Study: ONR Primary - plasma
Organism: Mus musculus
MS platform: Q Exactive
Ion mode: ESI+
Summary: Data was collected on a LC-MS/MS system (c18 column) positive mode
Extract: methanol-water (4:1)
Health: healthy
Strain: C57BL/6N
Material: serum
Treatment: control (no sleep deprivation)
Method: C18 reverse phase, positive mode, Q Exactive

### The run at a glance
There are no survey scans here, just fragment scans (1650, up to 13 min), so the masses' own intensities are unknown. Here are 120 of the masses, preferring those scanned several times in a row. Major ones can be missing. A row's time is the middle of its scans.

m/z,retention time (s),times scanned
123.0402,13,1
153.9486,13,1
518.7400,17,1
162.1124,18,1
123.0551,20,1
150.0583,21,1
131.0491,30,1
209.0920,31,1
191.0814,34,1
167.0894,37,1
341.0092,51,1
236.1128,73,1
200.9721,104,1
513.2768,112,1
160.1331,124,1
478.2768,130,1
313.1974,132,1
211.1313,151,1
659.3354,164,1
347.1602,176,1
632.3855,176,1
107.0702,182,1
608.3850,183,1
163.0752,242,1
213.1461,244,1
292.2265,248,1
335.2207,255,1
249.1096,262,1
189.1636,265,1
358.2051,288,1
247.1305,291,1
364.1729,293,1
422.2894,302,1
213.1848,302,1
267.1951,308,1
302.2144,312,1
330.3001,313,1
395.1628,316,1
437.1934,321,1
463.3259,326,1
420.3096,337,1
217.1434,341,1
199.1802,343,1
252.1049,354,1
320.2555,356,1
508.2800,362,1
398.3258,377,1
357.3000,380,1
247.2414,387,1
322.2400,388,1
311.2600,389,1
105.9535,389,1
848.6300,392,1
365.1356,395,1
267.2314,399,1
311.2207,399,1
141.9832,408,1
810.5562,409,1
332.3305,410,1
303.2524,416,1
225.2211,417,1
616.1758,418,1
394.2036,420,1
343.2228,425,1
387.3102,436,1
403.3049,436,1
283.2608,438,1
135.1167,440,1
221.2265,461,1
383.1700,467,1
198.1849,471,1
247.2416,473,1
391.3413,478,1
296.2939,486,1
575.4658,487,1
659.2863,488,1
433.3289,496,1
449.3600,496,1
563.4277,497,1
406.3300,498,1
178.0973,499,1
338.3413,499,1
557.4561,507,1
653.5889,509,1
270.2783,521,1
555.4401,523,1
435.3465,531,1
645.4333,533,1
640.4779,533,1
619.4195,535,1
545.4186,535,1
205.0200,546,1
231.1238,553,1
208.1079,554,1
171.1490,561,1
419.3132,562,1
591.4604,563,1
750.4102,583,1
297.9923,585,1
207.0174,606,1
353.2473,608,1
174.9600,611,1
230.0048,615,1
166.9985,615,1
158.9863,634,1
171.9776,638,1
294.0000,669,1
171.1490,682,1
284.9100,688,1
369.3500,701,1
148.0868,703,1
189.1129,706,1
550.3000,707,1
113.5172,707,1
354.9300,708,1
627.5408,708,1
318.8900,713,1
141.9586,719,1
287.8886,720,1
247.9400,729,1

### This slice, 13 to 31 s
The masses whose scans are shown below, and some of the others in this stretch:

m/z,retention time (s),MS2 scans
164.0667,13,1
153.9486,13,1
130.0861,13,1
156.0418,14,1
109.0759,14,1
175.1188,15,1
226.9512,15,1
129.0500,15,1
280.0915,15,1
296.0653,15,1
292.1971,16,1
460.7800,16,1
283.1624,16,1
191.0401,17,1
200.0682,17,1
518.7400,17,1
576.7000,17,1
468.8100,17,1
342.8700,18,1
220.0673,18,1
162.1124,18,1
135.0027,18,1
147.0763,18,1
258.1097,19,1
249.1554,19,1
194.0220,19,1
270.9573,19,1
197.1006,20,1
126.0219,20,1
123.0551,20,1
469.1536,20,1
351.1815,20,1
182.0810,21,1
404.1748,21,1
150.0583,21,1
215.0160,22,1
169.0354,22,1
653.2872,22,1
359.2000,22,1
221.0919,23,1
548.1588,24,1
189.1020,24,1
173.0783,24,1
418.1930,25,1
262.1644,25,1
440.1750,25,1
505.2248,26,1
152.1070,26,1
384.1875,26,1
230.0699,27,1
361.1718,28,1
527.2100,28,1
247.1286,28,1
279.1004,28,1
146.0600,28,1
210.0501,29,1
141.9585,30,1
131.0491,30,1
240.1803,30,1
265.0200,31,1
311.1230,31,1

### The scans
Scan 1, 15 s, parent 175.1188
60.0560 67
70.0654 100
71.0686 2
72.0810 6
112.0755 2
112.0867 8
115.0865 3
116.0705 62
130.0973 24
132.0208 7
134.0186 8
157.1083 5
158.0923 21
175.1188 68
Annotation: Arginine, C6H14N4O2, [M+H]+, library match (level 2). SMILES N=C(N)NCCCC(N)C(=O)O.
Peaks:
  70.0654: C4H8N+
  72.0810: C4H10N+
  112.0867: C5H10N3+
  115.0865: C5H11N2O+
  116.0705: C5H10NO2+ from *CCCC(N)C(=O)O
  130.0973: C5H12N3O+
  157.1083: C6H13N4O+
  158.0923: C6H12N3O2+
  175.1188: C6H15N4O2+ (precursor)

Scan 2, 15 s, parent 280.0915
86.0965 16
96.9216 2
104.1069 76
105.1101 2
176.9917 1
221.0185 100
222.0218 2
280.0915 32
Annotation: [M+Na]+ of C8H20NO6P: Glycero-3-phosphocholine, C[N+](C)(C)CCOP(=O)([O-])OCC(O)CO. Class: Glycerophospholipids.
Peaks:
  86.0965: C5H12N+
  104.1069: C5H14NO+ choline
  221.0185: C5H11NaO6P+ from *CCOP(=O)([O-])OCC(O)CO
  280.0915: C8H20NNaO6P+ (precursor)
Structure candidates for C8H20NO6P [M+Na]+, most likely first:
  Glycero-3-phosphocholine, C[N+](C)(C)CCOP(=O)([O-])OCC(O)CO 0.98
  other 0.02

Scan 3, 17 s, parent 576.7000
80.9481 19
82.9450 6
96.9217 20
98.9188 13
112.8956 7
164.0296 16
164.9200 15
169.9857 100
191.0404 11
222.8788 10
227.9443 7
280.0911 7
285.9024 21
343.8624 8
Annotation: Likely inorganic or metal-containing ion.

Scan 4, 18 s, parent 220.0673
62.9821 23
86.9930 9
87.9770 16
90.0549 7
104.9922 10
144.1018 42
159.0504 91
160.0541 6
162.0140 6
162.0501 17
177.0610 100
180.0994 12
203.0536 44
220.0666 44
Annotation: Mass differences fit HNCO to 177.0610. Fragments with one fitting formula: 90.0549 C3H8NO2+.

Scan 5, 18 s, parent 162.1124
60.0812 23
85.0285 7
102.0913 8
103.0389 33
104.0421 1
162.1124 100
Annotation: The ion is C7H16NO3+.
Peaks:
  60.0812: C3H10N+
  85.0285: C4H5O2+
  102.0913: C5H12NO+
  103.0389: C4H7O3+
  162.1124: C7H16NO3+ (precursor)

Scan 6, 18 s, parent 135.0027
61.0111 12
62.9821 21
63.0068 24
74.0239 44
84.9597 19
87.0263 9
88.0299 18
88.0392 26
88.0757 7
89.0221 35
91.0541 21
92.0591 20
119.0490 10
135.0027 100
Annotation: Not annotated.

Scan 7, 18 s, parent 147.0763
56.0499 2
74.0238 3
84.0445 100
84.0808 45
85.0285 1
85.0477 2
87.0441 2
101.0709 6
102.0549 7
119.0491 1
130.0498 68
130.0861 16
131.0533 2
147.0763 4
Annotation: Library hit: Glutamine; C5H10N2O3; [M+H]+; NC(=O)CCC(N)C(=O)O.
Peaks:
  56.0499: C3H6N+
  84.0445: C4H6NO+
  85.0285: C4H5O2+
  101.0709: C4H9N2O+
  102.0549: C4H8NO2+
  130.0498: C5H8NO3+
  147.0763: C5H11N2O3+ (precursor)

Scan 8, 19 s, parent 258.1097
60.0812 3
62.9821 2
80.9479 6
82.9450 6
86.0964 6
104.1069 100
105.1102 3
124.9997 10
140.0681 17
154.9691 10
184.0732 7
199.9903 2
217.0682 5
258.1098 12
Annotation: Comes out with scan 2, and together they fit one molecule, C8H20NO6P, as [M+Na]+ there and [M+H]+ here. The ion is then C8H21NO6P+.
Peaks:
  86.0964: C5H12N+
  104.1069: C5H14NO+
  124.9997: C2H6O4P+
  184.0732: C5H15NO4P+
  258.1098: C8H21NO6P+ (precursor)

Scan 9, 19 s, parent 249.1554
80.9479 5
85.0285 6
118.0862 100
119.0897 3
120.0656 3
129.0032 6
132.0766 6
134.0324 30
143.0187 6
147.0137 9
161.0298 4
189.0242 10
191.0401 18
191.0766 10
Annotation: Tentative composition C9H21N4O4+. This ion alone may not settle the call.
Peaks:
  85.0285: C4H5O2+
  118.0862: C5H12NO2+
  132.0766: C4H10N3O2+
  191.0766: C5H11N4O4+

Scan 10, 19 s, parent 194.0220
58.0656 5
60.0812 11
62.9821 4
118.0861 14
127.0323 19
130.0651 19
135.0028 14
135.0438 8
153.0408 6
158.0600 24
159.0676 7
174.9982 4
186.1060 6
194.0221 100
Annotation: Fragments with one fitting formula: 58.0656 C3H8N+.

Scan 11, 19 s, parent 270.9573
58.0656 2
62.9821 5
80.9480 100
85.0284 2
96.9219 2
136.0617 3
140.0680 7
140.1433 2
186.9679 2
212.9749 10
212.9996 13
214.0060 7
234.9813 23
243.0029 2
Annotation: Likely inorganic or metal-containing ion. A better scan would help confirm this.

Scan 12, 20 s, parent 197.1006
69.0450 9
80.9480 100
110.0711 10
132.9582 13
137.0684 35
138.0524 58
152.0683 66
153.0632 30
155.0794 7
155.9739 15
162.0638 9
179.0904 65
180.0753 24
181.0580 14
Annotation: Elutes with scan 1, and the two masses fit one molecule, C6H14N4O2, as [M+H]+ there and [M+Na]+ here. That would make the ion C6H14N4NaO2+.

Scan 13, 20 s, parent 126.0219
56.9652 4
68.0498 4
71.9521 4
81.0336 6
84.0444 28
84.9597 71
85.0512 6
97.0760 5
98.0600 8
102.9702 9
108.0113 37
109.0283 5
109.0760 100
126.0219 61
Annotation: [M+H]+ of C2H7NO3S: Taurine, NCCS(=O)(=O)O.

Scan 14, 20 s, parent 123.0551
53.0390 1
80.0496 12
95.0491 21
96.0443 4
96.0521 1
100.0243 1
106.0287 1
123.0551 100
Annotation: The ion is C6H7N2O+.

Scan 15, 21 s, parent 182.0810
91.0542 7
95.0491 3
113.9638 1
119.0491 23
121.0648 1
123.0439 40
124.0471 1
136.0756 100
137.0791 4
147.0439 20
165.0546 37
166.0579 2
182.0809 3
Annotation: Tyrosine, C9H11NO3, [M+H]+, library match (level 2). SMILES NC(Cc1ccc(O)cc1)C(=O)O Isomers are not excluded.
Peaks:
  91.0542: C7H7+
  95.0491: C6H7O+
  119.0491: C8H7O+
  121.0648: C8H9O+
  123.0439: C7H7O2+
  136.0756: C8H10NO+
  147.0439: C9H7O2+
  165.0546: C9H9O3+
  182.0809: C9H12NO3+ (precursor)

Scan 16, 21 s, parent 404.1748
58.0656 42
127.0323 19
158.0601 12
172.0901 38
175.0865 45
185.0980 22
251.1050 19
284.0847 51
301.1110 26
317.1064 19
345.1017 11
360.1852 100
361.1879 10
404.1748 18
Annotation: Mass differences fit CO2 to 360.1852, C3H9N to 345.1017. Fragments with one fitting formula: 58.0656 C3H8N+.

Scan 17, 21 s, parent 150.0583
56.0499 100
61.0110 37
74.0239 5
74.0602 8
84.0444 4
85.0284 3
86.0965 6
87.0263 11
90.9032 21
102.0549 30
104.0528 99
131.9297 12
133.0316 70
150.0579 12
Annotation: Neutral formula C5H11NO2S ([M+H]+); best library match Methionine, SMILES CSCCC(N)C(=O)O.
Peaks:
  56.0499: C3H6N+
  61.0110: C2H5S+
  74.0239: C2H4NO2+
  74.0602: C3H8NO+
  84.0444: C4H6NO+
  85.0284: C4H5O2+
  87.0263: C4H7S+
  102.0549: C4H8NO2+
  104.0528: C4H10NS+
  133.0316: C5H9O2S+
  150.0579: C5H12NO2S+ (precursor)

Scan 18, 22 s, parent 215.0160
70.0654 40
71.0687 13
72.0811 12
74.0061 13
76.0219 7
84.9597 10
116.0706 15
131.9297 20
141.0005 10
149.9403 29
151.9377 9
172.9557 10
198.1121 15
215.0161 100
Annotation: Not annotated.

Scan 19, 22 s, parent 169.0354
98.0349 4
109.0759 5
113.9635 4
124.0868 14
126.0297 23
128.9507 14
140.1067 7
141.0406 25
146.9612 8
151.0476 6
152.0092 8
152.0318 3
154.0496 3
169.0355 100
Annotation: [M+H]+ of C5H4N4O3, probably Uric acid, O=c1[nH]c(=O)c2[nH]c(O)nc2[nH]1.

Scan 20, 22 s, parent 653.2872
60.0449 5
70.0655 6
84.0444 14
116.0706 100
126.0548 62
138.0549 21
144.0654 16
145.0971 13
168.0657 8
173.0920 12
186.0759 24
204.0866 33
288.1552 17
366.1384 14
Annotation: C26H45N4O15+; most likely C26H44N4O15 as [M+H]+. No structure assigned.
Peaks:
  60.0449: C2H6NO+
  70.0655: C4H8N+
  84.0444: C4H6NO+
  116.0706: C5H10NO2+
  126.0548: C6H8NO2+
  138.0549: C7H8NO2+
  144.0654: C6H10NO3+
  145.0971: C6H13N2O2+
  168.0657: C8H10NO3+
  173.0920: C7H13N2O3+
  186.0759: C8H12NO4+
  204.0866: C8H14NO5+
  288.1552: C12H22N3O5+
  366.1384: C14H24NO10+
Structure candidates for C26H44N4O15 [M+H]+, most likely first:
  CC(=O)NC1C(OC(C)C(N)C(=O)NC(C)C(=O)N2CCCC2C(=O)O)OC(CO)C(O)C1OC1OC(CO)C(O)C(O)C1O (in silico) 0.18
  other 0.82

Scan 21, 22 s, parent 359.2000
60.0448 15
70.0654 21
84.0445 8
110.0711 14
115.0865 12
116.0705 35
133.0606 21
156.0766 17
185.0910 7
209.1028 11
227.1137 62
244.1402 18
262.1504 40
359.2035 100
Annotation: Fragments with one fitting formula: 156.0766 C6H10N3O2+, 116.0705 C5H10NO2+, 115.0865 C5H11N2O+, 110.0711 C5H8N3+, 84.0445 C4H6NO+, 70.0654 C4H8N+, 60.0448 C2H6NO+. Possible markers: 110.0711 (histidine immonium), 70.0654 (proline immonium).

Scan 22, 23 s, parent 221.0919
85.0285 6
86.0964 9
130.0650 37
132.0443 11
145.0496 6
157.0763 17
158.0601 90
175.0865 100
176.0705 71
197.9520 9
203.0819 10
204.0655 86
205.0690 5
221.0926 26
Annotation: Tentatively Oxindolylalanine, NC(CC1C(=O)Nc2ccccc21)C(=O)O (C11H12N2O3, [M+H]+).
Peaks:
  85.0285: C4H5O2+
  130.0650: C9H8N+
  132.0443: C8H6NO+
  157.0763: C10H9N2+
  158.0601: C10H8NO+
  175.0865: C10H11N2O+
  176.0705: C10H10NO2+
  203.0819: C11H11N2O2+
  204.0655: C11H10NO3+
  221.0926: C11H13N2O3+ (precursor)
Structure candidates for C11H12N2O3 [M+H]+, most likely first:
  Oxindolylalanine, NC(CC1C(=O)Nc2ccccc21)C(=O)O 0.58
  2-amino-3-(5-hydroxy-1H-indol-4-yl)propanoic acid, NC(Cc1c(O)ccc2[nH]ccc12)C(=O)O 0.04
  3-(4-oxo-2,3-dihydro-1H-quinazolin-2-yl)propanoic acid, O=C(O)CCC1NC(=O)c2ccccc2N1 0.03
  other 0.35

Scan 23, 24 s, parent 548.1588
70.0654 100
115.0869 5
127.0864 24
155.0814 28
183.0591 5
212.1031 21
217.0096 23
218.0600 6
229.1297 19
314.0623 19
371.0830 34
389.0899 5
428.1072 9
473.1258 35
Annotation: Tentative composition C19H30N7O8S2+.
Peaks:
  70.0654: C4H8N+
  115.0869: C5H11N2O+
  127.0864: C6H11N2O+
  155.0814: C7H11N2O2+
  183.0591: C8H11N2OS+
  212.1031: C9H14N3O3+
  229.1297: C9H17N4O3+
  473.1258: C17H25N6O6S2+

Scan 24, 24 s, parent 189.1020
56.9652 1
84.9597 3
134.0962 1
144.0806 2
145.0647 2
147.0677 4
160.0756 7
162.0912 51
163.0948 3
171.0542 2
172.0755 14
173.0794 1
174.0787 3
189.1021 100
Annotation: The ion is C11H13N2O+.
Peaks:
  144.0806: C10H10N+
  160.0756: C10H10NO+
  162.0912: C10H12NO+
  172.0755: C11H10NO+
  189.1021: C11H13N2O+ (precursor)

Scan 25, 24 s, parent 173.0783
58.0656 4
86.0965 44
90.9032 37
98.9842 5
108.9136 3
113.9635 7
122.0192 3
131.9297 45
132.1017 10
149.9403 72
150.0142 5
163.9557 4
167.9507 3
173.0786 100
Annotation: No confident match or formula.

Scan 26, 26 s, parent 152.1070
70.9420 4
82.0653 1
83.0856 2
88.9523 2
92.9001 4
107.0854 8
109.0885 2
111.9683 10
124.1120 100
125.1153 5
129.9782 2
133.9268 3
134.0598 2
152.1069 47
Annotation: C9H14NO+; most likely C9H13NO as [M+H]+. No structure assigned.
Peaks:
  107.0854: C8H11+
  124.1120: C8H14N+
  152.1069: C9H14NO+ (precursor)

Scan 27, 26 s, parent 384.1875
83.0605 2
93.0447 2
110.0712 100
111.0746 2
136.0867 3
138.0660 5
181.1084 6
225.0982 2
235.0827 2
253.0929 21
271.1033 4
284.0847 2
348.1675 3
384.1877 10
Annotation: C16H26N5O6+; most likely C16H25N5O6 as [M+H]+. No structure assigned.
Peaks:
  110.0712: C5H8N3+
  138.0660: C6H8N3O+
  181.1084: C8H13N4O+
  253.0929: C10H13N4O4+
  271.1033: C10H15N4O5+
  384.1877: C16H26N5O6+ (precursor)
Structure candidates for C16H25N5O6 [M+H]+, most likely first:
  CC(C)CC(NC(=O)C(CC(=O)O)NC(=O)C(N)Cc1cnc[nH]1)C(=O)O 0.07
  CCC(C)C(NC(=O)C(CC(=O)O)NC(=O)C(N)Cc1cnc[nH]1)C(=O)O 0.06
  other 0.87

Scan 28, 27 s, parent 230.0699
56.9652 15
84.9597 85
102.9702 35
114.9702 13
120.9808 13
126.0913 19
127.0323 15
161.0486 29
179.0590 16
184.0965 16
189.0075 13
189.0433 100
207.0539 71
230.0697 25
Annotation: Probably not a sample metabolite as such: calcium adduct ion, CaC8H16NO4+.

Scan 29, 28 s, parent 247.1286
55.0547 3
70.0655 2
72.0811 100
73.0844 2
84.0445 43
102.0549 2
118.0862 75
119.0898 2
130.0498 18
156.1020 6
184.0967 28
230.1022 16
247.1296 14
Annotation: [M+H]+ of C10H18N2O5, probably gamma-glutamylvaline, CC(C)C(NC(=O)CCC(N)C(=O)O)C(=O)O. Class: Carboxylic acids and derivatives.
Peaks:
  72.0811: C4H10N+ valine immonium
  84.0445: C4H6NO+
  118.0862: C5H12NO2+ from *NC(C(=O)O)C(C)C
  130.0498: C5H8NO3+ from *C(=O)CCC(N)C(=O)O
  156.1020: C8H14NO2+
  184.0967: C9H14NO3+
  230.1022: C10H16NO5+
  247.1296: C10H19N2O5+ (precursor)
Structure candidates for C10H18N2O5 [M+H]+, most likely first:
  gamma-glutamylvaline, CC(C)C(NC(=O)CCC(N)C(=O)O)C(=O)O 0.71
  2-amino-5-[[(1S)-1-carboxybutyl]amino]-5-oxopentanoic acid, CCCC(NC(=O)CCC(N)C(=O)O)C(=O)O 0.04
  other 0.25

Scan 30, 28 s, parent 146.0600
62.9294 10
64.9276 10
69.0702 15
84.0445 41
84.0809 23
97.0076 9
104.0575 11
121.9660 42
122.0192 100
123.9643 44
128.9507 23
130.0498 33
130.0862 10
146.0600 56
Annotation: Tentative composition C9H8NO+. May be an in-source fragment. Much of the strong signal is not assigned to this ion.

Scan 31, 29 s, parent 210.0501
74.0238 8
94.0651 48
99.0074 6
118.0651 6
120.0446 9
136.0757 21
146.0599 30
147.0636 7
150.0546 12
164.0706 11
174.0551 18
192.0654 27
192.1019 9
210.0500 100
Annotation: Fragments with one fitting formula: 99.0074 C4H3O3+, 74.0238 C2H4NO2+.

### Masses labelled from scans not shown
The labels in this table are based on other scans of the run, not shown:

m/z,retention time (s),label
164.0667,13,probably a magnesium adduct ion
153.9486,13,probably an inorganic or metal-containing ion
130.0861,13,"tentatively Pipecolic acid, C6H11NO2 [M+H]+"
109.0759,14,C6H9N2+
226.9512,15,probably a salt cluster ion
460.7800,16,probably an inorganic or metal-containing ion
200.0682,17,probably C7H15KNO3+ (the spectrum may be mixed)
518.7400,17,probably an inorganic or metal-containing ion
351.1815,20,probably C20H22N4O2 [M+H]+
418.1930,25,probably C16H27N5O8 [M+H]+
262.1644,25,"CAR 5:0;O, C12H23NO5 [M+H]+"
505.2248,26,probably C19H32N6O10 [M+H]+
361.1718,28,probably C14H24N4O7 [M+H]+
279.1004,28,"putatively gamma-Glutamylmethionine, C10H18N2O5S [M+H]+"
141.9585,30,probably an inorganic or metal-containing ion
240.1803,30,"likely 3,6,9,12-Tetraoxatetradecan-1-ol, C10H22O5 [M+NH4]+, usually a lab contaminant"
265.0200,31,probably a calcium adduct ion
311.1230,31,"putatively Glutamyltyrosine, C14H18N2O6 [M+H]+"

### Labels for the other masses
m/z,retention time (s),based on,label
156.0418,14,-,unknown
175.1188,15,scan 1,"putatively Arginine, C6H14N4O2 [M+H]+"
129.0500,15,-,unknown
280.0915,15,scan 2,"Glycero-3-phosphocholine, C8H20NO6P [M+Na]+"
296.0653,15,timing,probably [M+K]+ of the molecule that gives 280.0915 (Glycero-3-phosphocholine)
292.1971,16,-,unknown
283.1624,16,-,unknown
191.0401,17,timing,probably [M+2Na-H]+ of the molecule that gives 147.0763 (putatively Glutamine)
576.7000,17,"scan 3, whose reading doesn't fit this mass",unknown
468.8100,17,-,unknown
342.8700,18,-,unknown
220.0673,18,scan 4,unknown
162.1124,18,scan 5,C7H16NO3+
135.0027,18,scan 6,unknown
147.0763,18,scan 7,"putatively Glutamine, C5H10N2O3 [M+H]+"
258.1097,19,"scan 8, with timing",probably [M+H]+ of the molecule that gives 280.0915 (Glycero-3-phosphocholine)
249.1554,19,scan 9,tentatively C9H21N4O4+
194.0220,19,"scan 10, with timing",probably [M+2Na-H]+ of the molecule that gives 150.0583 (putatively Methionine)
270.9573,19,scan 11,probably an inorganic or metal-containing ion
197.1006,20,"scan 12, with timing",probably [M+Na]+ of the molecule that gives 175.1188 (putatively Arginine)
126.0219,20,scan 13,"likely Taurine, C2H7NO3S [M+H]+"
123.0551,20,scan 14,probably C6H7N2O+
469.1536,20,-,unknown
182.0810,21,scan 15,"putatively Tyrosine, C9H11NO3 [M+H]+"
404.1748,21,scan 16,unknown
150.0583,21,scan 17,"putatively Methionine, C5H11NO2S [M+H]+"
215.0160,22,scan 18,unknown
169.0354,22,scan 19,"likely Uric acid, C5H4N4O3 [M+H]+"
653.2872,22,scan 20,probably C26H44N4O15 [M+H]+
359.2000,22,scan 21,unknown
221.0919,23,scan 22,"tentatively Oxindolylalanine, C11H12N2O3 [M+H]+"
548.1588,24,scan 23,tentatively C19H30N7O8S2+
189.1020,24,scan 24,C11H13N2O+
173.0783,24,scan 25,unknown
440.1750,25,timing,probably [M+Na]+ of the molecule that gives 418.1930 (C16H27N5O8)
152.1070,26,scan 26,probably C9H13NO [M+H]+
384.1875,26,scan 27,probably C16H25N5O6 [M+H]+
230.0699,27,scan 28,probably a calcium adduct ion
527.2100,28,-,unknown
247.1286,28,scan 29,"likely gamma-glutamylvaline, C10H18N2O5 [M+H]+"
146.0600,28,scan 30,tentatively C9H8NO+ (the spectrum may be mixed)
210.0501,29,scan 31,unknown
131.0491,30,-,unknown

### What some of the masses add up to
- At 15 s, 2 masses probably come from one molecule, putatively Arginine (C6H14N4O2): 175.1188 [M+H]+ and 197.1006 [M+Na]+.
- At 15 s, 3 masses probably come from one molecule, Glycero-3-phosphocholine (C8H20NO6P): 280.0915 [M+Na]+, 258.1097 [M+H]+ and 296.0653 [M+K]+.
- At 18 s, 2 masses probably come from one molecule, putatively Glutamine (C5H10N2O3): 147.0763 [M+H]+ and 191.0401 [M+2Na-H]+.
- At 21 s, 2 masses probably come from one molecule, putatively Methionine (C5H11NO2S): 150.0583 [M+H]+ and 194.0220 [M+2Na-H]+.
- At 25 s, 2 masses probably come from one molecule, C16H27N5O8: 418.1930 [M+H]+ and 440.1750 [M+Na]+.